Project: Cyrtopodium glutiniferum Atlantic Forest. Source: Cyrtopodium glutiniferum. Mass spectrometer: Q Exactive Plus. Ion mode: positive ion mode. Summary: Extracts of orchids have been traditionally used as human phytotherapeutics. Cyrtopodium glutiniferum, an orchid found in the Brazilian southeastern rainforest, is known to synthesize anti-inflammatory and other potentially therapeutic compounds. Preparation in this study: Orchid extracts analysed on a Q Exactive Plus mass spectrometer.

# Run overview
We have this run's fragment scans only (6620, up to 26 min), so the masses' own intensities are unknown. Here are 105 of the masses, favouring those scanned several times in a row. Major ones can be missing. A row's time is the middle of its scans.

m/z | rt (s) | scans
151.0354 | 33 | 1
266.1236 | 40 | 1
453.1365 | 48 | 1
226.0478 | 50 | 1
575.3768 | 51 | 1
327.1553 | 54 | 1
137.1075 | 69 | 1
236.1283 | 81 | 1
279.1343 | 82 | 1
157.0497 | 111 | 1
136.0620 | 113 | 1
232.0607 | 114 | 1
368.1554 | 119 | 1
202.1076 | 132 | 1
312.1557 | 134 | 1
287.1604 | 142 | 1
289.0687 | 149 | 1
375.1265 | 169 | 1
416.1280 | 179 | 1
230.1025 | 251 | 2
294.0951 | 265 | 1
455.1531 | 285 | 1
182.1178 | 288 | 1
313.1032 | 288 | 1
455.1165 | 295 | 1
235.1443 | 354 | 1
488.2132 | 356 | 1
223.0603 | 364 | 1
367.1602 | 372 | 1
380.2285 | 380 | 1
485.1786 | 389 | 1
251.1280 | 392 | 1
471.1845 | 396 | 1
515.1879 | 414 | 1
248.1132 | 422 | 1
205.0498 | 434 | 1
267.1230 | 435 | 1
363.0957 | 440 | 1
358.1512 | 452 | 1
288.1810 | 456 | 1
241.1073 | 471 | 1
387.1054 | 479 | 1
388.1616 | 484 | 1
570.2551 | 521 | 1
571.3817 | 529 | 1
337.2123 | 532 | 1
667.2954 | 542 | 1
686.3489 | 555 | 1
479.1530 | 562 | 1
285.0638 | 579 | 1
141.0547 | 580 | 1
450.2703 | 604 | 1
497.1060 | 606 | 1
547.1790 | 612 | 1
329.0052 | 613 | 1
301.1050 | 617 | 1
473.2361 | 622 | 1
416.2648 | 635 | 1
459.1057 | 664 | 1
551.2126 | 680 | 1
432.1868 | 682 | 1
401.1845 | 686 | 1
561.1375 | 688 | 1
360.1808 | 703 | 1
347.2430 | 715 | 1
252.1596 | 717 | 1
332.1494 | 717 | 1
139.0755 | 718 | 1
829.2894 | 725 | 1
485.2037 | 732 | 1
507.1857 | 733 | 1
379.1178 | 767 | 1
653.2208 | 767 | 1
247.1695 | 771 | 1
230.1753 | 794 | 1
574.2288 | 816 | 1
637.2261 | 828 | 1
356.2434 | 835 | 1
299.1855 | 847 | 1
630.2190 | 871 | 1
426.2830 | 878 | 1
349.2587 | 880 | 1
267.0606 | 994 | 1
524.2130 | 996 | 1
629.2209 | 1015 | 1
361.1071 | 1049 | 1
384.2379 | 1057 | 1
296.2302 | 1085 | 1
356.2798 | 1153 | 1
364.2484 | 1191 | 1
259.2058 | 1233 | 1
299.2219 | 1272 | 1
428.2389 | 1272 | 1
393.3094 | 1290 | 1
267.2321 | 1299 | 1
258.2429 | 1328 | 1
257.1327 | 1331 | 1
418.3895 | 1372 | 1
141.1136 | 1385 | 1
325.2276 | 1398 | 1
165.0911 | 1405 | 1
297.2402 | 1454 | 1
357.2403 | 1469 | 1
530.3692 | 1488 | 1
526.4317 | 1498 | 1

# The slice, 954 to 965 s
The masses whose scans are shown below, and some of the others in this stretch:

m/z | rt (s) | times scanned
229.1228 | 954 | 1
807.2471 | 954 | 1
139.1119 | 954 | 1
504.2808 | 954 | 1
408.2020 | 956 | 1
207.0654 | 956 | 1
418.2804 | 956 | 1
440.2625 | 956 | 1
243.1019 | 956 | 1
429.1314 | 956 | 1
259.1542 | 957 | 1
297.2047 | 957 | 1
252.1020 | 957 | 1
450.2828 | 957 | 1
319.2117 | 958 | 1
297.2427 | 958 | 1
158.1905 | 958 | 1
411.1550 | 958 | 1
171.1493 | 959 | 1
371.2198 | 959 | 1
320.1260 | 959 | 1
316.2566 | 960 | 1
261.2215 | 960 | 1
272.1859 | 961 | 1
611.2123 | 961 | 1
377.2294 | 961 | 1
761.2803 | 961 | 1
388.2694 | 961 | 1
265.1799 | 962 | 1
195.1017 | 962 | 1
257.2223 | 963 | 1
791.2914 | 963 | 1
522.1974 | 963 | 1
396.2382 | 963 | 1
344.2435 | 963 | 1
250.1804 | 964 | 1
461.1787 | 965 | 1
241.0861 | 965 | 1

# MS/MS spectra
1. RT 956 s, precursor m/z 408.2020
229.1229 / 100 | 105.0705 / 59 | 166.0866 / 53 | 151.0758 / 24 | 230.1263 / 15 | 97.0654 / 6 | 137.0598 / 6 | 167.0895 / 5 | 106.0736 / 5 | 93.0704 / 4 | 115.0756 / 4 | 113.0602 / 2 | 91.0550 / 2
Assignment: Ion formula C21H30NO7+; adduct and structure open. (p = 0.99).
Annotated peaks: 229.1229 C15H17O2+ loss of C6H13NO5 | 166.0866 C9H12NO2+ | 151.0758 C9H11O2+ | 137.0598 C8H9O2+ | 105.0705 C8H9+ | 97.0654 C6H9O+

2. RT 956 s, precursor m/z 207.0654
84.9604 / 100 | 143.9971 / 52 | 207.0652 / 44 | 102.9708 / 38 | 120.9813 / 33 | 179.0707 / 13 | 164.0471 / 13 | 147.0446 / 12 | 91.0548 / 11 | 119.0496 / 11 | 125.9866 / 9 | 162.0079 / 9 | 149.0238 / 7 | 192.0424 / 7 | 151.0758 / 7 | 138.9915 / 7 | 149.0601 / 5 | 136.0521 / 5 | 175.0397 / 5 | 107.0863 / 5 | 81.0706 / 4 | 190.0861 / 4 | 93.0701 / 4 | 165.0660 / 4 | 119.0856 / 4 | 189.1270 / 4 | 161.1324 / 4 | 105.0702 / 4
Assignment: Ion formula C11H11O4+; adduct and structure open. Much of the strong signal is not assigned to this ion.

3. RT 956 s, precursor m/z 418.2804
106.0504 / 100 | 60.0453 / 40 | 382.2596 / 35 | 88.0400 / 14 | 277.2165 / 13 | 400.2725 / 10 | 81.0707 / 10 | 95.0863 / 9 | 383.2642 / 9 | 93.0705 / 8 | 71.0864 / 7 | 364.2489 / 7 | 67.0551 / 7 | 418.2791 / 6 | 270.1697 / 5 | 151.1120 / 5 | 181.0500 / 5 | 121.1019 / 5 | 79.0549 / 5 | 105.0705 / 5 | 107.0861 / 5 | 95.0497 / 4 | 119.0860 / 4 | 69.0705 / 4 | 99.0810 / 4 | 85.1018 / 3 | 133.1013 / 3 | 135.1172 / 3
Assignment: Likely formula C21H39NO7 ([M+H]+, ion C21H40NO7+). (p = 0.98).
Annotated peaks: 418.2791 C21H40NO7+ (precursor) | 382.2596 C21H36NO5+ loss of 2 H2O | 364.2489 C21H34NO4+ loss of 3 H2O | 277.2165 C18H29O2+ | 181.0500 C9H9O4+ | 151.1120 C10H15O+ | 121.1019 C9H13+ | 119.0860 C9H11+ | 107.0861 C8H11+ | 106.0504 C3H8NO3+ | 105.0705 C8H9+ | 95.0863 C7H11+ | 95.0497 C6H7O+ | 93.0705 C7H9+ | 88.0400 C3H6NO2+ | 81.0707 C6H9+ | 79.0549 C6H7+ | 71.0864 C5H11+ | 67.0551 C5H7+ | 60.0453 C2H6NO+

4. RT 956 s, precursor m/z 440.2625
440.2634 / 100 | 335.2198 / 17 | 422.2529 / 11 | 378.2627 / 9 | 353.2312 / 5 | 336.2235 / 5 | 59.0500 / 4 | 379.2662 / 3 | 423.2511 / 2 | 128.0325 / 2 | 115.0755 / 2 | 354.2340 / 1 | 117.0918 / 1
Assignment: Likely formula C21H39NO7 ([M+Na]+, ion C21H39NNaO7+). (p = 0.99).
Annotated peaks: 440.2634 C21H39NNaO7+ (precursor) | 422.2529 C21H37NNaO6+ loss of H2O | 378.2627 C20H37NNaO4+ loss of CH2O3 | 353.2312 C18H34NaO5+ loss of C3H5NO2 | 335.2198 C18H32NaO4+ loss of C3H7NO3 | 128.0325 C3H7NNaO3+ | 115.0755 C6H11O2+ | 59.0500 C3H7O+

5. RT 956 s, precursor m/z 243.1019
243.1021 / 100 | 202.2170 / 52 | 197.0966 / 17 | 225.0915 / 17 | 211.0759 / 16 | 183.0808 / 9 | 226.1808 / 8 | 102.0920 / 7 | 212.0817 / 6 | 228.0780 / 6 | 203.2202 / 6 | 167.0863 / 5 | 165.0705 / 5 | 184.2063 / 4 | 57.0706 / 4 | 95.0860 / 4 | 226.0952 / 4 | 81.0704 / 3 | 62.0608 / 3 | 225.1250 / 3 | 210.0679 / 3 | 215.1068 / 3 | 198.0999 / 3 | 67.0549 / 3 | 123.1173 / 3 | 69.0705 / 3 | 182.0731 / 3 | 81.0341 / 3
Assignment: Likely formula C15H14O3 ([M+H]+, ion C15H15O3+).

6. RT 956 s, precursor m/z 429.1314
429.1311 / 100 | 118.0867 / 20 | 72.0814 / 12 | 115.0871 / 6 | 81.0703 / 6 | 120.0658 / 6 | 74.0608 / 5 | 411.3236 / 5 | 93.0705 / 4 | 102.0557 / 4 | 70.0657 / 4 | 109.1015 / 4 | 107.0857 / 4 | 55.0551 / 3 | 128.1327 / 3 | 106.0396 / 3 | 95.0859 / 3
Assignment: Fragments with one fitting formula: 120.0658 C4H10NO3+, 118.0867 C5H12NO2+, 115.0871 C5H11N2O+, 109.1015 C8H13+, 107.0857 C8H11+, 102.0557 C4H8NO2+, 95.0859 C7H11+, 93.0705 C7H9+, 81.0703 C6H9+, 74.0608 C3H8NO+, 72.0814 C4H10N+, 70.0657 C4H8N+. Often a marker: 70.0657 (proline immonium); isomers are possible. Candidate ion formulas, none certain: C22H17N6O4+ 0.10.

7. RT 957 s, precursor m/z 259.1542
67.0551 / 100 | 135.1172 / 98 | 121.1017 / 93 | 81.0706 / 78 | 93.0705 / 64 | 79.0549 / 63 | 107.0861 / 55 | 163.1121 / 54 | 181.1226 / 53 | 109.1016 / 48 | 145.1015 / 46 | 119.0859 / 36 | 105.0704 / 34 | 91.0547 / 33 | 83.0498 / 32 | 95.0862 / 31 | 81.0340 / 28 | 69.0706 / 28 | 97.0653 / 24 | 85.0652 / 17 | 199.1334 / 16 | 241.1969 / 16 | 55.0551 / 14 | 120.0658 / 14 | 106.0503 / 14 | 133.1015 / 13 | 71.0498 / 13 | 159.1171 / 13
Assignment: Ion formula probably C13H23O5+. The call may need more than this one scan. (p = 0.80).
Annotated peaks: 199.1334 C11H19O3+ loss of C2H4O2 | 181.1226 C11H17O2+ loss of C2H6O3 | 163.1121 C11H15O+ | 159.1171 C12H15+ | 145.1015 C11H13+ | 135.1172 C10H15+ loss of C3H8O5 | 133.1015 C10H13+ | 121.1017 C9H13+ loss of C4H10O5 | 119.0859 C9H11+ | 109.1016 C8H13+ loss of C5H10O5 | 107.0861 C8H11+ loss of C5H12O5 | 105.0704 C8H9+ | 97.0653 C6H9O+ loss of C7H14O4 | 95.0862 C7H11+ loss of C6H12O5 | 93.0705 C7H9+ loss of C6H14O5 | 91.0547 C7H7+ | 85.0652 C5H9O+ loss of C8H14O4 | 83.0498 C5H7O+ loss of C8H16O4 | 81.0706 C6H9+ loss of C7H14O5 | 81.0340 C5H5O+ loss of C8H18O4 | 79.0549 C6H7+ loss of C7H16O5 | 71.0498 C4H7O+ loss of C9H16O4 | 69.0706 C5H9+ loss of C8H14O5 | 67.0551 C5H7+ loss of C8H16O5 | 55.0551 C4H7+
Structure candidates for C13H22O5 [M+H]+, most likely first: dibutyl 3-oxopentanedioate, CCCCOC(=O)CC(=O)CC(=O)OCCCC: 0.12 | dibutyl 2-acetylpropanedioate, CCCCOC(=O)C(C(C)=O)C(=O)OCCCC: 0.11 | none of these: 0.77

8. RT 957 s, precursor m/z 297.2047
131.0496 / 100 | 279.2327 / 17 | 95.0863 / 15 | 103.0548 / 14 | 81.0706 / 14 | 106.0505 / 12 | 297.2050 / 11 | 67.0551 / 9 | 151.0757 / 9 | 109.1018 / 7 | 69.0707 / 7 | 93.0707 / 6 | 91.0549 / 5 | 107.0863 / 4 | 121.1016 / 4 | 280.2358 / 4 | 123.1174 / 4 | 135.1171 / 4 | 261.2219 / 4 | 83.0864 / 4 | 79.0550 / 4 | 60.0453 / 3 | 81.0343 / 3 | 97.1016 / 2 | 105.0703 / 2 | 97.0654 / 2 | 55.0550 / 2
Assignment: Ion formula probably C15H30NaO4+. This scan alone may not settle the call.

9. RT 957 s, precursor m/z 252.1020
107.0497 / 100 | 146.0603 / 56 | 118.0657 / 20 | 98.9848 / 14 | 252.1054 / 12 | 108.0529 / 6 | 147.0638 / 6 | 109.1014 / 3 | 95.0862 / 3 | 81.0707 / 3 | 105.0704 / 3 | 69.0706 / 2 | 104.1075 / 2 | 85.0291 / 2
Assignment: Likely formula C16H13NO2 ([M+H]+, ion C16H14NO2+). (p = 0.79).
Annotated peaks: 252.1054 C16H14NO2+ (precursor) | 146.0603 C9H8NO+ loss of C7H6O | 118.0657 C8H8N+ loss of C8H6O2 | 107.0497 C7H7O+ loss of C9H7NO

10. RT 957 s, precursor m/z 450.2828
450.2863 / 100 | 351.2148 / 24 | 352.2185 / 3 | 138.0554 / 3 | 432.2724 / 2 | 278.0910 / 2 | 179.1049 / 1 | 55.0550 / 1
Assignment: Fragments with one fitting formula: 138.0554 C7H8NO2+. Candidate ion formulas, none certain: C23H41NNaO6+ 0.20.

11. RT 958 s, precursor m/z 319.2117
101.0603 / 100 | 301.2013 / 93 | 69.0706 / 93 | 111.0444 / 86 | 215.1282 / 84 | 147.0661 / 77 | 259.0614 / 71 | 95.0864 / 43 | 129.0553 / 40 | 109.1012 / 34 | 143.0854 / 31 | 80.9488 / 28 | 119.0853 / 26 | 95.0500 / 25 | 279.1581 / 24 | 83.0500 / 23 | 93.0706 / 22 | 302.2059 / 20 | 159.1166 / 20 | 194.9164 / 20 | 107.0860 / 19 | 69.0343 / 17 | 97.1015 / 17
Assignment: Likely formula C16H30O6 ([M+H]+, ion C16H31O6+). (p = 0.99).
Annotated peaks: 301.2013 C16H29O5+ loss of H2O | 215.1282 C11H19O4+ loss of C5H12O2 | 159.1166 C12H15+ | 147.0661 C6H11O4+ loss of C10H20O2 | 143.0854 C11H11+ | 129.0553 C6H9O3+ loss of C10H22O3 | 119.0853 C9H11+ | 111.0444 C6H7O2+ | 109.1012 C8H13+ | 107.0860 C8H11+ | 101.0603 C5H9O2+ | 97.1015 C7H13+ | 95.0864 C7H11+ | 95.0500 C6H7O+ | 93.0706 C7H9+ | 83.0500 C5H7O+ | 69.0706 C5H9+ | 69.0343 C4H5O+
Structure candidates for C16H30O6 [M+H]+, most likely first: bis(3-hydroxy-2,2-dimethylpropyl) hexanedioate, CC(C)(CO)COC(=O)CCCCC(=O)OCC(C)(C)CO: 0.10 | bis(5-hydroxypentyl) hexanedioate, O=C(CCCCC(=O)OCCCCCO)OCCCCCO: 0.08 | bis(2-hydroxypentyl) hexanedioate, CCCC(O)COC(=O)CCCCC(=O)OCC(O)CCC: 0.06 | bis(3-hydroxypentyl) hexanedioate, CCC(O)CCOC(=O)CCCCC(=O)OCCC(O)CC: 0.06 | bis(4-hydroxypentyl) hexanedioate, CC(O)CCCOC(=O)CCCCC(=O)OCCCC(C)O: 0.05 | none of these: 0.65

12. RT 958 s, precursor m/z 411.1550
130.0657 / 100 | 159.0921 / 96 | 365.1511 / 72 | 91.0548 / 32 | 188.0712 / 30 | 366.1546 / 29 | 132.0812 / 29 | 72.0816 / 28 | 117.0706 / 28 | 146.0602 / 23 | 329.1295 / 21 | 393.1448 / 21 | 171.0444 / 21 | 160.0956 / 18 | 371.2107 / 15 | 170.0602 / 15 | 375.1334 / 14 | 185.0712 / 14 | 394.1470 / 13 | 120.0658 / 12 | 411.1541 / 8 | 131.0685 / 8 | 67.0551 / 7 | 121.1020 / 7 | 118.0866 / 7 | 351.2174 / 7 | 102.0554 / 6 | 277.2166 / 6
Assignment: Ion formula C22H23N2O6+; adduct and structure open. (p = 0.97). Likely class: Carboxylic acids and derivatives.
Annotated peaks: 411.1541 C22H23N2O6+ (precursor) | 365.1511 C21H21N2O4+ loss of CH2O2 | 329.1295 C21H17N2O2+ | 188.0712 C11H10NO2+ | 185.0712 C11H9N2O+ | 171.0444 C11H7O2+ | 170.0602 C11H8NO+ | 159.0921 C10H11N2+ | 146.0602 C9H8NO+ | 132.0812 C9H10N+ | 130.0657 C9H8N+ | 121.1020 C9H13+ | 120.0658 C4H10NO3+ | 118.0866 C5H12NO2+ | 117.0706 C9H9+ | 102.0554 C4H8NO2+ | 91.0548 C7H7+ | 72.0816 C4H10N+ | 67.0551 C5H7+

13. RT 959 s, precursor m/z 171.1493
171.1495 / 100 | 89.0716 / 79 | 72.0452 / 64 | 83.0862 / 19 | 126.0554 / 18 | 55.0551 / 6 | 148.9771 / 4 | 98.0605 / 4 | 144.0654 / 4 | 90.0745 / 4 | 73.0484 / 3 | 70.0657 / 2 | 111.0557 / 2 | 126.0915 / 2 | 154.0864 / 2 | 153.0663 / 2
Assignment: Likely formula C9H18N2O ([M+H]+, ion C9H19N2O+). (p = 0.95).
Annotated peaks: 171.1495 C9H19N2O+ (precursor) | 98.0605 C5H8NO+ loss of C4H11N | 89.0716 C3H9N2O+ loss of C6H10 | 83.0862 C6H11+ loss of C3H8N2O | 72.0452 C3H6NO+ loss of C6H13N | 55.0551 C4H7+ loss of C5H12N2O
Structure candidates for C9H18N2O [M+H]+, most likely first: 3-Cyclohexyl-1,1-dimethylurea, CN(C)C(=O)NC1CCCCC1: 0.20 | none of these: 0.80

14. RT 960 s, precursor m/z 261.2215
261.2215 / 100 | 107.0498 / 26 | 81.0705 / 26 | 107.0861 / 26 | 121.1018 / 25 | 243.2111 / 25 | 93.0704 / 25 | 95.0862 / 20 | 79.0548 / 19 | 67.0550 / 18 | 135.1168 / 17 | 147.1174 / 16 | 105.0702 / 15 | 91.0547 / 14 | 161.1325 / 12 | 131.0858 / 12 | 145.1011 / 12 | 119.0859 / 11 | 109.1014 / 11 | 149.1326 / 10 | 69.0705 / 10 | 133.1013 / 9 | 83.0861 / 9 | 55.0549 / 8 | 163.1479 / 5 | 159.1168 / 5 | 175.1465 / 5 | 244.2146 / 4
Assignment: Ion formula C18H29O+; adduct and structure open. (p = 1.00).
Annotated peaks: 261.2215 C18H29O+ (precursor) | 243.2111 C18H27+ loss of H2O | 163.1479 C12H19+ loss of C6H10O | 161.1325 C12H17+ loss of C6H12O | 159.1168 C12H15+ loss of C6H14O | 149.1326 C11H17+ loss of C7H12O | 147.1174 C11H15+ loss of C7H14O | 145.1011 C11H13+ loss of C7H16O | 135.1168 C10H15+ loss of C8H14O | 133.1013 C10H13+ loss of C8H16O | 131.0858 C10H11+ loss of C8H18O | 121.1018 C9H13+ loss of C9H16O | 119.0859 C9H11+ loss of C9H18O | 109.1014 C8H13+ loss of C10H16O | 107.0861 C8H11+ loss of C10H18O | 107.0498 C7H7O+ loss of C11H22 | 105.0702 C8H9+ loss of C10H20O | 95.0862 C7H11+ loss of C11H18O | 93.0704 C7H9+ loss of C11H20O | 91.0547 C7H7+ loss of C11H22O | 83.0861 C6H11+ loss of C12H18O | 81.0705 C6H9+ loss of C12H20O | 79.0548 C6H7+ loss of C12H22O | 69.0705 C5H9+ loss of C13H20O | 67.0550 C5H7+ loss of C13H22O | 55.0549 C4H7+

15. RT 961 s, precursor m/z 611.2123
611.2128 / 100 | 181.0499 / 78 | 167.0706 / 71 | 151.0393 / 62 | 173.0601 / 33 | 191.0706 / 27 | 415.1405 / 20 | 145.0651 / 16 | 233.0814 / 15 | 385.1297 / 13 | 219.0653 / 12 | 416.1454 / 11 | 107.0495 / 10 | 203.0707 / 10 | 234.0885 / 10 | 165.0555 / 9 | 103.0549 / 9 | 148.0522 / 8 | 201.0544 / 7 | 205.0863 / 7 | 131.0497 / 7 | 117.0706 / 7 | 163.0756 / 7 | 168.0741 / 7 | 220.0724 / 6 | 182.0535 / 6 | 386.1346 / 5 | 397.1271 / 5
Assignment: Ion formula C32H35O12+; adduct and structure open. (p = 0.95).
Annotated peaks: 611.2128 C32H35O12+ (precursor) | 415.1405 C22H23O8+ loss of C10H12O4 | 385.1297 C21H21O7+ | 233.0814 C13H13O4+ | 219.0653 C12H11O4+ | 205.0863 C12H13O3+ | 203.0707 C12H11O3+ | 191.0706 C11H11O3+ | 181.0499 C9H9O4+ | 173.0601 C11H9O2+ | 167.0706 C9H11O3+ | 165.0555 C9H9O3+ | 163.0756 C10H11O2+ | 151.0393 C8H7O3+ | 145.0651 C10H9O+ | 131.0497 C9H7O+ | 117.0706 C9H9+ | 107.0495 C7H7O+ | 103.0549 C8H7+

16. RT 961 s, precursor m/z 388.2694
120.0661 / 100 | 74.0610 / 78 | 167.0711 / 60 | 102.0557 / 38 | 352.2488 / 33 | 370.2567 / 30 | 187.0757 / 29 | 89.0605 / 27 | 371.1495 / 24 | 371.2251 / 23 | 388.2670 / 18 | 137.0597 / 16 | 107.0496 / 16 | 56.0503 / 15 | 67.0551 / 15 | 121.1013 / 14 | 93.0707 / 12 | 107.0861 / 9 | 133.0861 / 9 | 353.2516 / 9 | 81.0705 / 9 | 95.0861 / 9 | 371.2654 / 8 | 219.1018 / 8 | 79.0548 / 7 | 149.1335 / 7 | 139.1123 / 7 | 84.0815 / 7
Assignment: Likely formula C20H37NO6 ([M+H]+, ion C20H38NO6+). (p = 0.94).
Annotated peaks: 388.2670 C20H38NO6+ (precursor) | 352.2488 C20H34NO4+ loss of 2 H2O | 187.0757 C12H11O2+ | 167.0711 C9H11O3+ | 149.1335 C11H17+ | 139.1123 C9H15O+ | 137.0597 C8H9O2+ | 133.0861 C6H13O3+ | 121.1013 C9H13+ | 120.0661 C4H10NO3+ | 107.0861 C8H11+ | 107.0496 C7H7O+ | 102.0557 C4H8NO2+ | 95.0861 C7H11+ | 93.0707 C7H9+ | 89.0605 C4H9O2+ | 84.0815 C5H10N+ | 81.0705 C6H9+ | 79.0548 C6H7+ | 74.0610 C3H8NO+ | 67.0551 C5H7+ | 56.0503 C3H6N+

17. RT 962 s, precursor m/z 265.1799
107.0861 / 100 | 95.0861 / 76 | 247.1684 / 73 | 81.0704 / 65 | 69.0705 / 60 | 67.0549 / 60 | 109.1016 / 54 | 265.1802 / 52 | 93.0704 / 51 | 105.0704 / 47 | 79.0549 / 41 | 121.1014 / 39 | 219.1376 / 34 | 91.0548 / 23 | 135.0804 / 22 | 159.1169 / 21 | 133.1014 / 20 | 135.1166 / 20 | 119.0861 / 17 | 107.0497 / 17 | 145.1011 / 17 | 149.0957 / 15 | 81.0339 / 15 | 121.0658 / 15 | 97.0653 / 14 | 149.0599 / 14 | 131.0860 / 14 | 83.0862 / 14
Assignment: Ion formula C16H25O3+; adduct and structure open. (p = 1.00).
Annotated peaks: 265.1802 C16H25O3+ (precursor) | 159.1169 C12H15+ loss of C4H10O3 | 149.0957 C10H13O+ loss of C6H12O2 | 149.0599 C9H9O2+ loss of C7H16O | 145.1011 C11H13+ loss of C5H12O3 | 135.1166 C10H15+ loss of C6H10O3 | 135.0804 C9H11O+ loss of C7H14O2 | 133.1014 C10H13+ loss of C6H12O3 | 131.0860 C10H11+ loss of C6H14O3 | 121.1014 C9H13+ loss of C7H12O3 | 121.0658 C8H9O+ loss of C8H16O2 | 119.0861 C9H11+ loss of C7H14O3 | 109.1016 C8H13+ loss of C8H12O3 | 107.0861 C8H11+ loss of C8H14O3 | 107.0497 C7H7O+ loss of C9H18O2 | 105.0704 C8H9+ loss of C8H16O3 | 97.0653 C6H9O+ loss of C10H16O2 | 95.0861 C7H11+ loss of C9H14O3 | 93.0704 C7H9+ loss of C9H16O3 | 91.0548 C7H7+ loss of C9H18O3 | 83.0862 C6H11+ loss of C10H14O3 | 81.0704 C6H9+ loss of C10H16O3 | 81.0339 C5H5O+ loss of C11H20O2 | 79.0549 C6H7+ loss of C10H18O3 | 69.0705 C5H9+ loss of C11H16O3 | 67.0549 C5H7+ loss of C11H18O3

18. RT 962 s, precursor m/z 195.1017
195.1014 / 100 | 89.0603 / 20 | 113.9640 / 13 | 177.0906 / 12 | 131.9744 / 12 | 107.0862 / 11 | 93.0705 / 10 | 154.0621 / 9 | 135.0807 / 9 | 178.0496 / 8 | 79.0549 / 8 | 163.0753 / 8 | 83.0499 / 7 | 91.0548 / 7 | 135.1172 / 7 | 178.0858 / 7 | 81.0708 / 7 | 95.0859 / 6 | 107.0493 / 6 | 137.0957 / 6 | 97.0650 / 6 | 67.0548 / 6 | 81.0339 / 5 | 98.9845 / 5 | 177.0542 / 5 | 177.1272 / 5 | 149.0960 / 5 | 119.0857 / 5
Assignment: Ion formula C11H15O3+; adduct and structure open. (p = 0.99).
Annotated peaks: 195.1014 C11H15O3+ (precursor) | 163.0753 C10H11O2+ loss of CH4O | 154.0621 C8H10O3+• | 149.0960 C10H13O+ loss of CH2O2 | 137.0957 C9H13O+ loss of C2H2O2 | 135.0807 C9H11O+ loss of C2H4O2 | 119.0857 C9H11+ loss of C2H4O3 | 107.0862 C8H11+ loss of C3H4O3 | 107.0493 C7H7O+ loss of C4H8O2 | 97.0650 C6H9O+ loss of C5H6O2 | 95.0859 C7H11+ loss of C4H4O3 | 93.0705 C7H9+ loss of C4H6O3 | 91.0548 C7H7+ loss of C4H8O3 | 83.0499 C5H7O+ loss of C6H8O2 | 81.0708 C6H9+ loss of C5H6O3 | 81.0339 C5H5O+ loss of C6H10O2 | 79.0549 C6H7+ loss of C5H8O3 | 67.0548 C5H7+ loss of C6H8O3
Structure candidates for C11H14O3 [M+H]+, most likely first: 8,8-dimethyl-3,4,5,6-tetrahydrochromene-2,7-dione, CC1(C)C(=O)CCC2=C1OC(=O)CC2: 0.07 | Dehydrololiolide, (R)-, CC1(C)CC(=O)CC2(C)OC(=O)C=C12: 0.06 | none of these: 0.87

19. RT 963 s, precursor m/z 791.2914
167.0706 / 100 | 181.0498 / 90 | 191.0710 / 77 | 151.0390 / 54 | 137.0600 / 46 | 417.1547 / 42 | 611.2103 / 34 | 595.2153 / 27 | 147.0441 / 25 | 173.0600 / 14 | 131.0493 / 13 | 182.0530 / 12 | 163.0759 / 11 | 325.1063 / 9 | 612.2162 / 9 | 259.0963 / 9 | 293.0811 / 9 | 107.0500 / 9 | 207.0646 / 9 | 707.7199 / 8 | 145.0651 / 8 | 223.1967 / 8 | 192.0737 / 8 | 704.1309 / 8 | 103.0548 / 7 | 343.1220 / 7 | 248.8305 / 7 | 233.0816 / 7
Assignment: Ion formula probably C42H47O15+. (p = 0.83).
Annotated peaks: 611.2103 C39H31O7+ | 595.2153 C39H31O6+ | 293.0811 C18H13O4+ | 233.0816 C13H13O4+ | 191.0710 C11H11O3+ | 181.0498 C9H9O4+ | 173.0600 C11H9O2+ | 167.0706 C9H11O3+ | 163.0759 C10H11O2+ | 151.0390 C8H7O3+ | 147.0441 C9H7O2+ | 145.0651 C10H9O+ | 137.0600 C8H9O2+ | 131.0493 C9H7O+ | 107.0500 C7H7O+ | 103.0548 C8H7+

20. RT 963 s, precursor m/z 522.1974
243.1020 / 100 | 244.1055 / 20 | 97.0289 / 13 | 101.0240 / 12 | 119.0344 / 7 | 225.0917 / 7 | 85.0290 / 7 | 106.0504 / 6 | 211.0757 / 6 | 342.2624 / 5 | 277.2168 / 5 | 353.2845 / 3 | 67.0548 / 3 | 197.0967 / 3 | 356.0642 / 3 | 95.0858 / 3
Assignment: Ion formula C25H32NO11+; adduct and structure open. (p = 0.96).
Annotated peaks: 243.1020 C15H15O3+ | 225.0917 C15H13O2+ | 211.0757 C14H11O2+ | 119.0344 C4H7O4+ | 106.0504 C3H8NO3+ | 101.0240 C4H5O3+ | 97.0289 C5H5O2+ | 85.0290 C4H5O2+

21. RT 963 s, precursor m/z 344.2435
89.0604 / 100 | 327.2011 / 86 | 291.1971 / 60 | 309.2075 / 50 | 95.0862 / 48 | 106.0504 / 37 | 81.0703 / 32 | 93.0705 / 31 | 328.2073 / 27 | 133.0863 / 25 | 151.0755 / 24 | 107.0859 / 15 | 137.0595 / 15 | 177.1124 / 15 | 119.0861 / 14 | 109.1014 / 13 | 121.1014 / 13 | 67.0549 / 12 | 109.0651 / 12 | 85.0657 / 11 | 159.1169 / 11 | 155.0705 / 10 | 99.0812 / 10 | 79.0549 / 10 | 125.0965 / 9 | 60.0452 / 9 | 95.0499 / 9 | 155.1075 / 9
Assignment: Ion formula C18H34NO5+; adduct and structure open. (p = 0.98).
Annotated peaks: 309.2075 C18H29O4+ loss of H2O + NH3 | 291.1971 C18H27O3+ loss of 2 H2O + NH3 | 159.1169 C12H15+ | 155.1075 C9H15O2+ loss of C9H19NO3 | 155.0705 C8H11O3+ loss of C10H23NO2 | 151.0755 C9H11O2+ | 137.0595 C8H9O2+ | 125.0965 C8H13O+ | 121.1014 C9H13+ | 119.0861 C9H11+ | 109.1014 C8H13+ | 109.0651 C7H9O+ | 107.0859 C8H11+ | 99.0812 C6H11O+ | 95.0862 C7H11+ | 95.0499 C6H7O+ | 93.0705 C7H9+ | 85.0657 C5H9O+ | 81.0703 C6H9+ | 79.0549 C6H7+ | 67.0549 C5H7+

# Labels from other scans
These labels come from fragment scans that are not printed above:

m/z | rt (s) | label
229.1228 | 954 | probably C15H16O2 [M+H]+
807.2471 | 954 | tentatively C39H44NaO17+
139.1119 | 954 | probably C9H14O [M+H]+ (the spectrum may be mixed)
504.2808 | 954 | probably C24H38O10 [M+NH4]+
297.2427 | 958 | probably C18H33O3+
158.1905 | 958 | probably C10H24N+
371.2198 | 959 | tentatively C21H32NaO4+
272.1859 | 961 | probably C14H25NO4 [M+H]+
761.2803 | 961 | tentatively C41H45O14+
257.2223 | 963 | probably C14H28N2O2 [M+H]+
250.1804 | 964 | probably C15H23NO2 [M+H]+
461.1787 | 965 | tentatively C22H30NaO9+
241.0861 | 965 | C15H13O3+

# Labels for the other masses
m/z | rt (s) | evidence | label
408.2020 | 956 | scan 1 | C21H30NO7+
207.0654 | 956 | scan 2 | probably C11H11O4+ (the spectrum may be mixed)
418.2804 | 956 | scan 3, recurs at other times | probably C21H39NO7 [M+H]+ (perhaps background, or a peak's tail)
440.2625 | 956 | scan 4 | probably C21H39NO7 [M+Na]+
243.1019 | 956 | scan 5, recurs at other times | probably C15H14O3 [M+H]+ (perhaps background, or a peak's tail)
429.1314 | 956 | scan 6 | unknown
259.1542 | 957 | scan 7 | tentatively C13H23O5+
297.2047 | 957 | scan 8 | tentatively C15H30NaO4+
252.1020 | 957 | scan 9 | probably C16H13NO2 [M+H]+
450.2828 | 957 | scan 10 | unknown
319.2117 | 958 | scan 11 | probably C16H30O6 [M+H]+
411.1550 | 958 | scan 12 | C22H23N2O6+
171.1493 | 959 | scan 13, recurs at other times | probably C9H18N2O [M+H]+ (perhaps background, or a peak's tail)
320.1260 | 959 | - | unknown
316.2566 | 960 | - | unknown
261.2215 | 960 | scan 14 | C18H29O+
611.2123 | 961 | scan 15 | C32H35O12+
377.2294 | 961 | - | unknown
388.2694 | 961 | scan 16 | probably C20H37NO6 [M+H]+
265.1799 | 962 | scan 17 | C16H25O3+
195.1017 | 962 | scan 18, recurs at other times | C11H15O3+ (perhaps background, or a peak's tail)
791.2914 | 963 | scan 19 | tentatively C42H47O15+
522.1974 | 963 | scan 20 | C25H32NO11+
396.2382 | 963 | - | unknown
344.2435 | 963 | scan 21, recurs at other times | C18H34NO5+ (perhaps background, or a peak's tail)